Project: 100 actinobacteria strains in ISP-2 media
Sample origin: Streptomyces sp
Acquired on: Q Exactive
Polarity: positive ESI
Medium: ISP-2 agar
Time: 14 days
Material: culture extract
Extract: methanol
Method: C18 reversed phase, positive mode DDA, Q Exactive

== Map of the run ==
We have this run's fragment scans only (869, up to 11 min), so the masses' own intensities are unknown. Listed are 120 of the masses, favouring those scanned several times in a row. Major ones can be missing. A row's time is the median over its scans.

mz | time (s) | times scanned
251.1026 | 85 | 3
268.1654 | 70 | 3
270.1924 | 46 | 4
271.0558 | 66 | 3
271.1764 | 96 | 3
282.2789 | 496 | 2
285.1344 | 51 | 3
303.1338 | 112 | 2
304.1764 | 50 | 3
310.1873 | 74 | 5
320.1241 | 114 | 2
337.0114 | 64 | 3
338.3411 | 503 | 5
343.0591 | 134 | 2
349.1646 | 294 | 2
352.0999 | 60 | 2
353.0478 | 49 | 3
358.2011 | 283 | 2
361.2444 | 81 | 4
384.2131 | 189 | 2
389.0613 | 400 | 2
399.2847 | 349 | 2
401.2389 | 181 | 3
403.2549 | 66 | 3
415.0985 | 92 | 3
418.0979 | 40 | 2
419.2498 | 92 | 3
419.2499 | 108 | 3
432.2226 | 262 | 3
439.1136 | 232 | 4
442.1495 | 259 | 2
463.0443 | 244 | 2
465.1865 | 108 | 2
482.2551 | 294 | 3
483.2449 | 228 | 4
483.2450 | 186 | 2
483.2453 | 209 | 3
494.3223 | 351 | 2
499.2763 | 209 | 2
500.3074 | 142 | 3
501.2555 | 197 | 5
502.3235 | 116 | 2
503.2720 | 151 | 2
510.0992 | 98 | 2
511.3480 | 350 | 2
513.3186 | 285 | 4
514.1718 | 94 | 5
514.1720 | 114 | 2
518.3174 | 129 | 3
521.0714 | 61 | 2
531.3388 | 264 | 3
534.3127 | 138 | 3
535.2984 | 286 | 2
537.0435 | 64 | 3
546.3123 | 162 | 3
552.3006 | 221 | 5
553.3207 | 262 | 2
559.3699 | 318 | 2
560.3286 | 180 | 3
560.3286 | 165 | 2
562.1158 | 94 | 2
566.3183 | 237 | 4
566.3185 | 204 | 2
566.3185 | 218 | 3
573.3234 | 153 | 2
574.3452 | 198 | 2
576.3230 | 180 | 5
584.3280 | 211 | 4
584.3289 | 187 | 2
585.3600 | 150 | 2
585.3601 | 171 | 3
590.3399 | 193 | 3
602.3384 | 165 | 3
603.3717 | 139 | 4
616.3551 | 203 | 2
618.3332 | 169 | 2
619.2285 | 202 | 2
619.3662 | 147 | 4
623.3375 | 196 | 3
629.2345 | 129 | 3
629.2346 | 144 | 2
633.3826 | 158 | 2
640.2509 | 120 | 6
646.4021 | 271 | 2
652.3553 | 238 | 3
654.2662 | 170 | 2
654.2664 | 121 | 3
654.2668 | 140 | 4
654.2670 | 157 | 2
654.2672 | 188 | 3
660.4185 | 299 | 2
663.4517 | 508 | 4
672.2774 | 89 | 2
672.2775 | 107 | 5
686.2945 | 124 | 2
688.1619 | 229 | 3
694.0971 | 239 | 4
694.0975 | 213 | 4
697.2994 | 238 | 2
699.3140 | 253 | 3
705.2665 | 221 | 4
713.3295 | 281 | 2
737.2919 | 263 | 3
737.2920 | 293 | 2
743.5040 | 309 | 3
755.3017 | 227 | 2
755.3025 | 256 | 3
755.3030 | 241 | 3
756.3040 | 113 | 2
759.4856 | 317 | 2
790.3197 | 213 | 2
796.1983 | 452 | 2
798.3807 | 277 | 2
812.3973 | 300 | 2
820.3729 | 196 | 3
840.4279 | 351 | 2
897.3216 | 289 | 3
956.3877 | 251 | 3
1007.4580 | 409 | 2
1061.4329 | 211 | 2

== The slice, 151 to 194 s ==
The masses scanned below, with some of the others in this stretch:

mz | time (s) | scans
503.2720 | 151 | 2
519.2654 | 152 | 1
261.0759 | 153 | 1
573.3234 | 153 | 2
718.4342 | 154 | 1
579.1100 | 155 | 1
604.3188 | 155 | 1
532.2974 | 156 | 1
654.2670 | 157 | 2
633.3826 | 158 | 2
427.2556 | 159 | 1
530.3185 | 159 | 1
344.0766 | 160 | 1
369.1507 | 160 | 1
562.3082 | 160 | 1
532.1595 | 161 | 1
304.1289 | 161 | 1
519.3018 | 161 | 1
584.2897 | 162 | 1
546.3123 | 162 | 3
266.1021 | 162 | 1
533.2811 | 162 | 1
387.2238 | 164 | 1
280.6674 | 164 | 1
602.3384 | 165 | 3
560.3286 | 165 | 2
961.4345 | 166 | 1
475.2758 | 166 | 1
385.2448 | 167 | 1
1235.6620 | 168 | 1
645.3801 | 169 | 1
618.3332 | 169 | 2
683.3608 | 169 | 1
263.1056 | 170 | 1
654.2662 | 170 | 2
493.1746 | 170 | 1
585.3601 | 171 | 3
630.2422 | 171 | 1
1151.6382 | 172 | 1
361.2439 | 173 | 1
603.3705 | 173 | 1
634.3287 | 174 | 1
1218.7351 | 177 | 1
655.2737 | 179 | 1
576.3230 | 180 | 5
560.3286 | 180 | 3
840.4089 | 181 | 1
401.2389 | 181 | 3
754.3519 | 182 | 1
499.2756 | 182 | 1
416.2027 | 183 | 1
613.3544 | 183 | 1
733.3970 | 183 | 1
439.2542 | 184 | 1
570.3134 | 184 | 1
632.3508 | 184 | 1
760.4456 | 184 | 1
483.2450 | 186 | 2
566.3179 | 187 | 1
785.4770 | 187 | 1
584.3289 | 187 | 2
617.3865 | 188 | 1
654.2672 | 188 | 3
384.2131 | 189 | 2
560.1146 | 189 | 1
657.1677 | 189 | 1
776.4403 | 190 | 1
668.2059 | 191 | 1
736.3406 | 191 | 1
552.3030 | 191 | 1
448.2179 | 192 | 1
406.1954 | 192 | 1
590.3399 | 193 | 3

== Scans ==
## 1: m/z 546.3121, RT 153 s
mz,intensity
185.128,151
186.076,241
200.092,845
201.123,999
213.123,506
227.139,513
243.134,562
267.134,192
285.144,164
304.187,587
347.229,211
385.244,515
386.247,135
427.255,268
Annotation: Ion formula probably C24H44N5O9+. A better scan would help confirm this.
Peak formulas, by exact mass: 427.255: C20H35N4O6+ | 347.229: C15H31N4O5+ | 304.187: C13H26N3O5+ | 285.144: C13H21N2O5+ | 267.134: C13H19N2O4+ | 243.134: C11H19N2O4+ | 227.139: C11H19N2O3+ | 213.123: C10H17N2O3+ | 200.092: C9H14NO4+ | 186.076: C8H12NO4+ | 185.128: C9H17N2O2+

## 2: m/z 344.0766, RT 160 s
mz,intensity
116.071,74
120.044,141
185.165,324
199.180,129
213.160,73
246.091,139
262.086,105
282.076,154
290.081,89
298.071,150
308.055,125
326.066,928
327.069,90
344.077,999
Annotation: C17H14NO7+; most likely C17H13NO7 as [M+H]+. No structure assigned.
Peak formulas, by exact mass: 344.077: precursor | 326.066: C17H12NO6+ (loss of H2O) | 308.055: C17H10NO5+ (loss of 2 H2O) | 298.071: C16H12NO5+ (loss of CH2O2) | 282.076: C16H12NO4+ (loss of CH2O3) | 120.044: C7H6NO+

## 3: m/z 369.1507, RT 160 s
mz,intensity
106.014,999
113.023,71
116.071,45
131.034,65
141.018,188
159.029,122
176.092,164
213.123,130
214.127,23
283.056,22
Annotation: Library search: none. Formula candidates: C13H25N2O10+ 0.58. The first would be C13H24N2O10 as [M+H]+. Assuming C13H25N2O10+: fragments: 213.123 C10H17N2O3+, 176.092 C7H14NO4+, 159.029 C6H7O5+, 141.018 C6H5O4+, 131.034 C5H7O4+, 116.071 C5H10NO2+, 113.023 C5H5O3+, 106.014 C2H4NO4+.

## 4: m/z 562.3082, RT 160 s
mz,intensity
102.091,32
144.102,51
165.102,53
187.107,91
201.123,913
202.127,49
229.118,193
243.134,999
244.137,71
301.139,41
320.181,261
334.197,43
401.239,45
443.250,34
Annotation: C24H44N5O10+; most likely C24H43N5O10 as [M+H]+. No structure assigned.
Peak formulas, by exact mass: 334.197: C14H28N3O6+ | 320.181: C13H26N3O6+ | 301.139: C13H21N2O6+ | 243.134: C11H19N2O4+ | 229.118: C10H17N2O4+ | 187.107: C8H15N2O3+ | 165.102: C9H13N2O+ | 144.102: C7H14NO2+
Possible structures for C24H43N5O10 [M+H]+ (probability): CC(=O)N(O)CCCCCNC(=O)CCC(=O)N(O)CCCCCNC(=O)CCC(=O)N(O)CCCC(=O)O (in silico) 21% | not listed 79%

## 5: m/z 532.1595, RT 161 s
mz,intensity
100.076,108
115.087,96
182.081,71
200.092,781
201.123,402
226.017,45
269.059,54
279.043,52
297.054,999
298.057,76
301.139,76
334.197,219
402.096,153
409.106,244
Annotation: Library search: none. Formula candidates: C21H30N3O11S+ 0.36. Low-mass fragments fit 115.087 C5H11N2O+.

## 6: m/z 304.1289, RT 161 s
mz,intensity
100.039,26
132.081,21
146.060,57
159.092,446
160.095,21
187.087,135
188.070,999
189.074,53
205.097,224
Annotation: C15H18N3O4+; most likely C15H17N3O4 as [M+H]+. No structure assigned.
Peak formulas, by exact mass: 205.097: C11H13N2O2+ (loss of C4H5NO2) | 188.070: C11H10NO2+ | 187.087: C11H11N2O+ | 159.092: C10H11N2+ | 146.060: C9H8NO+
Possible structures for C15H17N3O4 [M+H]+ (probability): CC(=O)NCC(=O)NC(Cc1c[nH]c2ccccc12)C(=O)O (in silico) 18% | not listed 82%

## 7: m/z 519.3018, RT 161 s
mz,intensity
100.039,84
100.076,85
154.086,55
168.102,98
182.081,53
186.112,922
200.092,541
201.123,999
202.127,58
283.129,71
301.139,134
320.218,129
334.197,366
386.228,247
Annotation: C23H43N4O9+; most likely C23H42N4O9 as [M+H]+. No structure assigned.
Peak formulas, by exact mass: 386.228: C18H32N3O6+ | 334.197: C14H28N3O6+ | 320.218: C14H30N3O5+ | 301.139: C13H21N2O6+ | 283.129: C13H19N2O5+ | 200.092: C9H14NO4+ | 186.112: C9H16NO3+ | 182.081: C9H12NO3+ | 168.102: C9H14NO2+ | 154.086: C8H12NO2+ | 100.076: C5H10NO+ | 100.039: C4H6NO2+
Possible structures for C23H42N4O9 [M+H]+ (probability): O=C(O)CCCCN(O)C(=O)CCC(=O)NCCCCCN(O)C(=O)CCC(=O)NCCCCCO (in silico) 13% | not listed 87%

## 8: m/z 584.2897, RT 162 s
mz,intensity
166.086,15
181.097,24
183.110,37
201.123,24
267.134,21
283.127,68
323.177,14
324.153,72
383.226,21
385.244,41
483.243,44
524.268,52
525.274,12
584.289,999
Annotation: Comes out with scan 4, and together they fit one molecule, C24H43N5O10, as [M+H]+ there and [M+Na]+ here. So this ion is probably C24H43N5NaO10+.
Peak formulas, by exact mass: 584.289: precursor | 524.268: C22H39N5NaO8+ (loss of C2H4O2) | 283.127: C11H20N2NaO5+ | 267.134: C13H19N2O4+ | 183.110: C7H16N2NaO2+ | 181.097: C9H13N2O2+ | 166.086: C9H12NO2+

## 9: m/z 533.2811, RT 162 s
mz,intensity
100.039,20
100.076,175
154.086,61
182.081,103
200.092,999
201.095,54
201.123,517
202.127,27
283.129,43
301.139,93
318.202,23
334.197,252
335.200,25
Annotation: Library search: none. Formula candidates: C23H41N4O10+ 0.26.

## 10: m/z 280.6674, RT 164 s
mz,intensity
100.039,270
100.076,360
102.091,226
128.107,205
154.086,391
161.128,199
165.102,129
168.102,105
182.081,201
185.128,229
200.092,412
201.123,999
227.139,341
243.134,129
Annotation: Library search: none. Formula: undetermined.

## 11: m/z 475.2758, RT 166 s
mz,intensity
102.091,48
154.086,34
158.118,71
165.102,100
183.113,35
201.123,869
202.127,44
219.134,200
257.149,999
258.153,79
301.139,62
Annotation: C21H39N4O8+; most likely C21H38N4O8 as [M+H]+. No structure assigned.
Peak formulas, by exact mass: 301.139: C13H21N2O6+ | 257.149: C12H21N2O4+ | 219.134: C9H19N2O4+ | 165.102: C9H13N2O+ | 158.118: C8H16NO2+ | 102.091: C5H12NO+
Possible structures for C21H38N4O8 [M+H]+ (probability): CCC(=O)N(O)CCCCCNC(=O)CCC(=O)N(O)CCCCCNC(=O)CCC(=O)O (in silico) 13% | CCC(=O)NCCCCCN(O)C(=O)CCC(=O)NCCCCCN(O)C(=O)CCC(=O)O (in silico) 3% | not listed 84%

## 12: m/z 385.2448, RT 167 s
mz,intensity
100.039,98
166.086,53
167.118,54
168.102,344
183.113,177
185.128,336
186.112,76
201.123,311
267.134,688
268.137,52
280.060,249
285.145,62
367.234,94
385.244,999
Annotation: Composition C18H33N4O5+; not identified further. Possibly formed in the source.
Peak formulas, by exact mass: 385.244: precursor | 367.234: C18H31N4O4+ (loss of H2O) | 285.145: C13H21N2O5+ | 267.134: C13H19N2O4+ | 186.112: C9H16NO3+ | 185.128: C9H17N2O2+ | 183.113: C9H15N2O2+ | 168.102: C9H14NO2+ | 167.118: C9H15N2O+ | 166.086: C9H12NO2+ | 100.039: C4H6NO2+

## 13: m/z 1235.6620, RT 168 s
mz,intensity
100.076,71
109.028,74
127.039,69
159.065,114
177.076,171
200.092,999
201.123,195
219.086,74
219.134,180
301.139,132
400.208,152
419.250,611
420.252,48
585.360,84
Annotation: C54H95N10O22+; most likely C27H47N5O11 as [2M+H]+. No structure assigned. This ion alone may not settle the call.
Peak formulas, by exact mass: 219.134: C9H19N2O4+ | 219.086: C9H15O6+ | 200.092: C9H14NO4+ | 177.076: C7H13O5+ | 159.065: C7H11O4+ | 127.039: C6H7O3+ | 109.028: C6H5O2+ | 100.076: C5H10NO+

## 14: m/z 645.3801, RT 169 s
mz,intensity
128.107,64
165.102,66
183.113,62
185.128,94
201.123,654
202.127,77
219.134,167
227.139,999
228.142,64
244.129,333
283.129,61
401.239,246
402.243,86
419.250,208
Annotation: C29H53N6O10+; most likely C29H52N6O10 as [M+H]+. No structure assigned.
Peak formulas, by exact mass: 419.250: C18H35N4O7+ | 283.129: C13H19N2O5+ | 244.129: C10H18N3O4+ | 227.139: C11H19N2O3+ | 219.134: C9H19N2O4+ | 185.128: C9H17N2O2+ | 183.113: C9H15N2O2+ | 165.102: C9H13N2O+ | 128.107: C7H14NO+
Possible structures for C29H52N6O10 [M+H]+ (probability): CC(=O)NCCCCCNC(=O)CCC(=O)N(O)CCCCCNC(=O)CCC(=O)N(O)CCCCCNC(=O)CCC(=O)O (in silico) 22% | CC(=O)N(O)CCCCCNC(=O)CCC(=O)N(O)CCCCCNC(=O)CCC(=O)N(O)CCCCCNC(=O)CCC=O 5% | not listed 73%

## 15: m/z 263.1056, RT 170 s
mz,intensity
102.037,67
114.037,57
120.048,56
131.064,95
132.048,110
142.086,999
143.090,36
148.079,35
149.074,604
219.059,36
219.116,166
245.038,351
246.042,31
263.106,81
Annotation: Composition C10H19N2O4S+; not identified further.
Peak formulas, by exact mass: 263.106: precursor | 219.116: C9H19N2O2S+ (loss of CO2) | 149.074: C5H13N2OS+ | 142.086: C7H12NO2+ | 132.048: C5H10NOS+ | 131.064: C5H11N2S+ | 120.048: C4H10NOS+ | 114.037: C5H8NS+ | 102.037: C4H8NS+

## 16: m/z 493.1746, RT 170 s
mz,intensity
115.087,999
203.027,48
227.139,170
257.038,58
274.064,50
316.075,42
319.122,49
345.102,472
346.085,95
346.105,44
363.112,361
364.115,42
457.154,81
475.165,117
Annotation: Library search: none. Formula candidates: C22H29N4O7S+ 0.13. Losses from the precursor: H2O to 475.165. Low-mass fragments fit 115.087 C5H11N2O+.

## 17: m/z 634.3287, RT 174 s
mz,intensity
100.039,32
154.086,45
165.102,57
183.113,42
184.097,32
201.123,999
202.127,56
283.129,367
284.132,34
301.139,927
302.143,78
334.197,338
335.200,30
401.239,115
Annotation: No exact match. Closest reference: MFO-1, CC(=O)N(O)CCCCCN=C(O)CCC(=O)N(O)CCCCCN=C(O)CCC(=O)N(O)CCCCC(=O)O ([M+H]+ 576.3239), shifted by +58.0055 (+C2H2O2). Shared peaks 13, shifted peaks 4. Ion C27H48N5O12+, neutral C27H47N5O12. The link is tentative.
Peak formulas, by exact mass: 334.197: C14H28N3O6+ | 301.139: C13H21N2O6+ | 283.129: C13H19N2O5+ | 184.097: C9H14NO3+ | 183.113: C9H15N2O2+ | 165.102: C9H13N2O+ | 154.086: C8H12NO2+ | 100.039: C4H6NO2+

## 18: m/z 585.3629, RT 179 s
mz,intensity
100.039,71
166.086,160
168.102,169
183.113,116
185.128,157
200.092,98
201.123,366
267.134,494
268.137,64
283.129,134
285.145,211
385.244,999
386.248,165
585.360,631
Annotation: C27H48N6O8, [M+H]+: dehydroxynocardamine or an isomer (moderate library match). O=C1CCC(=O)NCCCCCN(O)C(=O)CCC(=O)NCCCCCN(O)C(=O)CCC(=O)NCCCCCN1.
Peak formulas, by exact mass: 585.360: precursor | 385.244: C18H33N4O5+ | 283.129: C13H19N2O5+ | 267.134: C13H19N2O4+ | 185.128: C9H17N2O2+ | 183.113: C9H15N2O2+ | 168.102: C9H14NO2+ | 166.086: C9H12NO2+ | 100.039: C4H6NO2+

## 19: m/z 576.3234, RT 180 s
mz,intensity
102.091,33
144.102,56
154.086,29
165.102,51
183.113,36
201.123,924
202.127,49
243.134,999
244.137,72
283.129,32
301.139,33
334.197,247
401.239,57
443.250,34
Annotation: [M+H]+ of MFO-1 (C25H45N5O10); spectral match. CC(=O)N(O)CCCCCN=C(O)CCC(=O)N(O)CCCCCN=C(O)CCC(=O)N(O)CCCCC(=O)O.
Peak formulas, by exact mass: 443.250: C20H35N4O7+ | 334.197: C14H28N3O6+ (*N(O)CCCCCN=C(O)CCC(=O)N(O)CCCCC(=O)O) | 301.139: C13H21N2O6+ | 283.129: C13H19N2O5+ | 243.134: C11H19N2O4+ (*C(=O)CCC(O)=NCCCCCN(O)C(C)=O) | 183.113: C9H15N2O2+ | 165.102: C9H13N2O+ | 154.086: C8H12NO2+ | 144.102: C7H14NO2+ (*CCCCCN(O)C(C)=O) | 102.091: C5H12NO+

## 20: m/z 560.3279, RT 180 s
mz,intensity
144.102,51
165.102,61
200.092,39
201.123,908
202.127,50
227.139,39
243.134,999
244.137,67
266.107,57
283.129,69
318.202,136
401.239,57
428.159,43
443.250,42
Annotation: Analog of MFO-1 (CC(=O)N(O)CCCCCN=C(O)CCC(=O)N(O)CCCCCN=C(O)CCC(=O)N(O)CCCCC(=O)O); mass difference -15.9949, -O. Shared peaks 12, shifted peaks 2. That gives C25H45N5O9 ([M+H]+). Treat the relationship as a lead only.
Peak formulas, by exact mass: 443.250: C20H35N4O7+ | 401.239: C18H33N4O6+ | 318.202: C14H28N3O5+ | 283.129: C13H19N2O5+ | 243.134: C11H19N2O4+ | 227.139: C11H19N2O3+ | 200.092: C9H14NO4+ | 165.102: C9H13N2O+ | 144.102: C7H14NO2+

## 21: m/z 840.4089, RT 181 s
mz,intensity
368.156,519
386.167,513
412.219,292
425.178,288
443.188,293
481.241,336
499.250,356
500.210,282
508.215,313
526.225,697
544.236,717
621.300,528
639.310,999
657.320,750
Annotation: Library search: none. Formula: undetermined.

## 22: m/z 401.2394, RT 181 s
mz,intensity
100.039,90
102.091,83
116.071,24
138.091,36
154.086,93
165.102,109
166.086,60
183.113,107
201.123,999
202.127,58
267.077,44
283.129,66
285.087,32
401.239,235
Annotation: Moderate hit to Bisucaberin, O=C1CCC(=O)N(O)CCCCCNC(=O)CCC(=O)N(O)CCCCCN1; C18H32N4O6 as [M+H]+. The formula is firmer than the structure.
Peak formulas, by exact mass: 401.239: precursor | 283.129: C13H19N2O5+ | 183.113: C9H15N2O2+ | 166.086: C9H12NO2+ | 165.102: C9H13N2O+ | 154.086: C8H12NO2+ | 138.091: C8H12NO+ | 100.039: C4H6NO2+

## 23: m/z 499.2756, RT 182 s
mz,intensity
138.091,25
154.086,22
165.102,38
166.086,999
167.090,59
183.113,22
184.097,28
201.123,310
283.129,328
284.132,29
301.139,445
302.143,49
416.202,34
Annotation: Ion formula probably C23H39N4O8+.
Peak formulas, by exact mass: 301.139: C13H21N2O6+ | 283.129: C13H19N2O5+ | 166.086: C9H12NO2+

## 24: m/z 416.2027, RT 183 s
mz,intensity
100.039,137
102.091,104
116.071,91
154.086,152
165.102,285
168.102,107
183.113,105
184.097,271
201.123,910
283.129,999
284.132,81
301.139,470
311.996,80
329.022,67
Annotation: C18H30N3O8+; most likely C18H29N3O8 as [M+H]+. No structure assigned.
Peak formulas, by exact mass: 301.139: C13H21N2O6+ | 283.129: C13H19N2O5+ | 184.097: C9H14NO3+ | 183.113: C9H15N2O2+ | 168.102: C9H14NO2+ | 165.102: C9H13N2O+ | 154.086: C8H12NO2+ | 116.071: C5H10NO2+ | 102.091: C5H12NO+ | 100.039: C4H6NO2+

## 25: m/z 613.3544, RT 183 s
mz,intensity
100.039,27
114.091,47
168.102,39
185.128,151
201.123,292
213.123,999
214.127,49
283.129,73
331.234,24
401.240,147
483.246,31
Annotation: C28H49N6O9+; most likely C28H48N6O9 as [M+H]+. No structure assigned.
Peak formulas, by exact mass: 401.240: C18H33N4O6+ | 213.123: C10H17N2O3+ | 185.128: C9H17N2O2+ | 114.091: C6H12NO+

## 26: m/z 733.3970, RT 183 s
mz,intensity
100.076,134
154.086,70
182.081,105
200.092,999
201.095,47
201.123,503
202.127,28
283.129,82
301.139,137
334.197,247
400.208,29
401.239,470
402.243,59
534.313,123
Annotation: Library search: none. Formula: undetermined.

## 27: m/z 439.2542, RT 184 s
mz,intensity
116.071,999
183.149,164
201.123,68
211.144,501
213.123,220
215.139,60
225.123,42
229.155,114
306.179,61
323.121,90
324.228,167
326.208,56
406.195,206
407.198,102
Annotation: C21H35N4O6+; most likely C21H34N4O6 as [M+H]+. No structure assigned.
Peak formulas, by exact mass: 326.208: C16H28N3O4+ | 324.228: C17H30N3O3+ | 229.155: C11H21N2O3+ | 225.123: C11H17N2O3+ | 215.139: C10H19N2O3+ | 213.123: C10H17N2O3+ | 211.144: C11H19N2O2+ | 183.149: C10H19N2O+ | 116.071: C5H10NO2+

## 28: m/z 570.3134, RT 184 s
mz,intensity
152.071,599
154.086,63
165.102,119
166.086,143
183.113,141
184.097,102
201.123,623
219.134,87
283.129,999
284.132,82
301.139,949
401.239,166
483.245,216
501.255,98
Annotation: Ion formula probably C26H44N5O9+.
Peak formulas, by exact mass: 501.255: C22H37N4O9+ (loss of C4H7N) | 483.245: C22H35N4O8+ (loss of C4H9NO) | 401.239: C18H33N4O6+ | 301.139: C13H21N2O6+ | 283.129: C13H19N2O5+ | 219.134: C9H19N2O4+ | 184.097: C9H14NO3+ | 183.113: C9H15N2O2+ | 166.086: C9H12NO2+ | 165.102: C9H13N2O+ | 154.086: C8H12NO2+ | 152.071: C8H10NO2+

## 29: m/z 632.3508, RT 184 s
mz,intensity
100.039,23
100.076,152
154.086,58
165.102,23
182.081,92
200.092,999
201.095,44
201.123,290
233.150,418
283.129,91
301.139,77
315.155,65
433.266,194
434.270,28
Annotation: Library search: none. Formula: undetermined.

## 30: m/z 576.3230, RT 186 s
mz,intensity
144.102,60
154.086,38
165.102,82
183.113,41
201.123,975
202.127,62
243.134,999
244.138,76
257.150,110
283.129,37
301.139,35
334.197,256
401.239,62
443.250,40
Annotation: [M+H]+ of MFO-1 (C25H45N5O10); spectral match. CC(=O)N(O)CCCCCN=C(O)CCC(=O)N(O)CCCCCN=C(O)CCC(=O)N(O)CCCCC(=O)O.
Peak formulas, by exact mass: 443.250: C20H35N4O7+ | 334.197: C14H28N3O6+ (*N(O)CCCCCN=C(O)CCC(=O)N(O)CCCCC(=O)O) | 301.139: C13H21N2O6+ | 283.129: C13H19N2O5+ | 243.134: C11H19N2O4+ (*C(=O)CCC(O)=NCCCCCN(O)C(C)=O) | 183.113: C9H15N2O2+ | 165.102: C9H13N2O+ | 154.086: C8H12NO2+ | 144.102: C7H14NO2+ (*CCCCCN(O)C(C)=O)

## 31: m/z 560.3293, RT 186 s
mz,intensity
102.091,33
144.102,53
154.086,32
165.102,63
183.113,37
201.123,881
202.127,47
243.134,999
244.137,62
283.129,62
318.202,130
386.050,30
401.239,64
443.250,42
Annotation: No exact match. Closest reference: MFO-1, CC(=O)N(O)CCCCCN=C(O)CCC(=O)N(O)CCCCCN=C(O)CCC(=O)N(O)CCCCC(=O)O ([M+H]+ 576.3239), shifted by -15.9949 (-O). (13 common, 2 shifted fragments) That gives C25H45N5O9 ([M+H]+). Treat the relationship as a lead only.
Peak formulas, by exact mass: 443.250: C20H35N4O7+ | 401.239: C18H33N4O6+ | 318.202: C14H28N3O5+ | 283.129: C13H19N2O5+ | 243.134: C11H19N2O4+ | 183.113: C9H15N2O2+ | 165.102: C9H13N2O+ | 154.086: C8H12NO2+ | 144.102: C7H14NO2+ | 102.091: C5H12NO+

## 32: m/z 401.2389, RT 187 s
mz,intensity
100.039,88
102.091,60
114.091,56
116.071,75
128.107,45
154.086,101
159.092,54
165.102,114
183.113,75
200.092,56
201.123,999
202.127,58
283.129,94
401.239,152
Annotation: [M+H]+ of C18H32N4O6. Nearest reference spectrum Bisucaberin, O=C1CCC(=O)N(O)CCCCCNC(=O)CCC(=O)N(O)CCCCCN1; the fit is partial, so an isomer is as likely.
Peak formulas, by exact mass: 401.239: precursor | 283.129: C13H19N2O5+ | 183.113: C9H15N2O2+ | 165.102: C9H13N2O+ | 154.086: C8H12NO2+ | 100.039: C4H6NO2+

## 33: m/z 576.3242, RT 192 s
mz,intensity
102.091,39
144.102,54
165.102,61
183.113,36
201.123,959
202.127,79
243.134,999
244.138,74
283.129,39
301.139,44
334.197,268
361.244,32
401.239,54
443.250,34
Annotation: Level 2: MFO-1 | C25H45N5O10 | [M+H]+ | CC(=O)N(O)CCCCCN=C(O)CCC(=O)N(O)CCCCCN=C(O)CCC(=O)N(O)CCCCC(=O)O.
Peak formulas, by exact mass: 443.250: C20H35N4O7+ | 361.244: C16H33N4O5+ | 334.197: C14H28N3O6+ (*N(O)CCCCCN=C(O)CCC(=O)N(O)CCCCC(=O)O) | 301.139: C13H21N2O6+ | 283.129: C13H19N2O5+ | 243.134: C11H19N2O4+ (*C(=O)CCC(O)=NCCCCCN(O)C(C)=O) | 183.113: C9H15N2O2+ | 165.102: C9H13N2O+ | 144.102: C7H14NO2+ (*CCCCCN(O)C(C)=O) | 102.091: C5H12NO+

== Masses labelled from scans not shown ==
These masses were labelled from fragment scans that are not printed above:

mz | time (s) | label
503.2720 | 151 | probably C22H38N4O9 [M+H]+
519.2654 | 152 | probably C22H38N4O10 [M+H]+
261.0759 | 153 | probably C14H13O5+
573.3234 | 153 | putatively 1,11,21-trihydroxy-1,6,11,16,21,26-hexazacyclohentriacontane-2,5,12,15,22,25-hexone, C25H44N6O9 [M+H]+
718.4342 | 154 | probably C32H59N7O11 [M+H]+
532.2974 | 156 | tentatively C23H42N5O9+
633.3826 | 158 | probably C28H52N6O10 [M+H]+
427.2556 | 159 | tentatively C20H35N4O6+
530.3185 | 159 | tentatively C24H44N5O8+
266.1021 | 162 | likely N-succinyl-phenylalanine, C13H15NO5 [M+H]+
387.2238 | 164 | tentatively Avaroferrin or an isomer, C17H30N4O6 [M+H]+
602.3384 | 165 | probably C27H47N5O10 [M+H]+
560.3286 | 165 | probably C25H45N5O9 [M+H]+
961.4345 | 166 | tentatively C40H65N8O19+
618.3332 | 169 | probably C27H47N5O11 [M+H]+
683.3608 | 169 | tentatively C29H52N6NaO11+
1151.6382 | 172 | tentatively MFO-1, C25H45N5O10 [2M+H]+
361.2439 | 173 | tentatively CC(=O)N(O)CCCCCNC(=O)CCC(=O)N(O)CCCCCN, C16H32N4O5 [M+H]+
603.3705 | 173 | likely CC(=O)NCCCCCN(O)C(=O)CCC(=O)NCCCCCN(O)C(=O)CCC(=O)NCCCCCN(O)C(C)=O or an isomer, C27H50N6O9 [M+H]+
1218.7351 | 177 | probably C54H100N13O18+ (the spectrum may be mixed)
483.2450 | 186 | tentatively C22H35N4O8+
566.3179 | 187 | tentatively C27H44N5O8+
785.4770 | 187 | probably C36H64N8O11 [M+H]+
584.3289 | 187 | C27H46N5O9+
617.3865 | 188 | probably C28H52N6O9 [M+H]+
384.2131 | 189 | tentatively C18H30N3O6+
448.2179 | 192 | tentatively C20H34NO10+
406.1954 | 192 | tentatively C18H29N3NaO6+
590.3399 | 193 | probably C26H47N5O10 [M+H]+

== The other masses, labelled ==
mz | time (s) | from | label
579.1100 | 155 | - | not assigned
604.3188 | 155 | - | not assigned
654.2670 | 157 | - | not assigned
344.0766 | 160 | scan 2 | probably C17H13NO7 [M+H]+
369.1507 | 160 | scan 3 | not assigned
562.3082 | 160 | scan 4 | probably C24H43N5O10 [M+H]+
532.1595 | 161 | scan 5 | not assigned
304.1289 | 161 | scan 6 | probably C15H17N3O4 [M+H]+
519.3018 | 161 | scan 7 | probably C23H42N4O9 [M+H]+
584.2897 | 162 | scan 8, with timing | probably [M+Na]+ of the molecule that gives 562.3082 (C24H43N5O10)
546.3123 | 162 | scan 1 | tentatively C24H44N5O9+
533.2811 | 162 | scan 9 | not assigned
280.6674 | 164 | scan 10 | not assigned
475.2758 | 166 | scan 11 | probably C21H38N4O8 [M+H]+
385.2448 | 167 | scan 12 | C18H33N4O5+
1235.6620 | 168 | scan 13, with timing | probably [2M+H]+ of the molecule that gives 618.3332 (C27H47N5O11)
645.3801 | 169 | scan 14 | probably C29H52N6O10 [M+H]+
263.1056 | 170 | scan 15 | C10H19N2O4S+
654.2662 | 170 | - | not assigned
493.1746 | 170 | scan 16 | not assigned
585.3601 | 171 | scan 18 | tentatively dehydroxynocardamine or an isomer, C27H48N6O8 [M+H]+
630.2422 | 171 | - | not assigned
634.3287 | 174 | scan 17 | probably C27H47N5O12 [M+H]+
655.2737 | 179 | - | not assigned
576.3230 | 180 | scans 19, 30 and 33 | putatively MFO-1, C25H45N5O10 [M+H]+
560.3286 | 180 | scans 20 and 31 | probably C25H45N5O9 [M+H]+
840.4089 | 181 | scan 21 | not assigned
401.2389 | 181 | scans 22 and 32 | tentatively Bisucaberin or an isomer, C18H32N4O6 [M+H]+
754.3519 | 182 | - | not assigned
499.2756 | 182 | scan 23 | tentatively C23H39N4O8+
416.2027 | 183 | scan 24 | probably C18H29N3O8 [M+H]+
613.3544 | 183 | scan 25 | probably C28H48N6O9 [M+H]+
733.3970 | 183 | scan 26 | not assigned
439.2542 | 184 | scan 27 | probably C21H34N4O6 [M+H]+
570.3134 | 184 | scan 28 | tentatively C26H44N5O9+
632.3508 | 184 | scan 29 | not assigned
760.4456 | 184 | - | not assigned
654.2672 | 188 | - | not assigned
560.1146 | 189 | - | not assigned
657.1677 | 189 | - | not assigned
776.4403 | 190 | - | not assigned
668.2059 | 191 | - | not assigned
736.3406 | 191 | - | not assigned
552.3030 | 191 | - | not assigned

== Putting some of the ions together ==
- At 160 s, 2 masses probably come from one molecule, C24H43N5O10: 562.3082 [M+H]+ and 584.2897 [M+Na]+.
- At 169 s, 2 masses probably come from one molecule, C27H47N5O11: 618.3332 [M+H]+ and 1235.6620 [2M+H]+.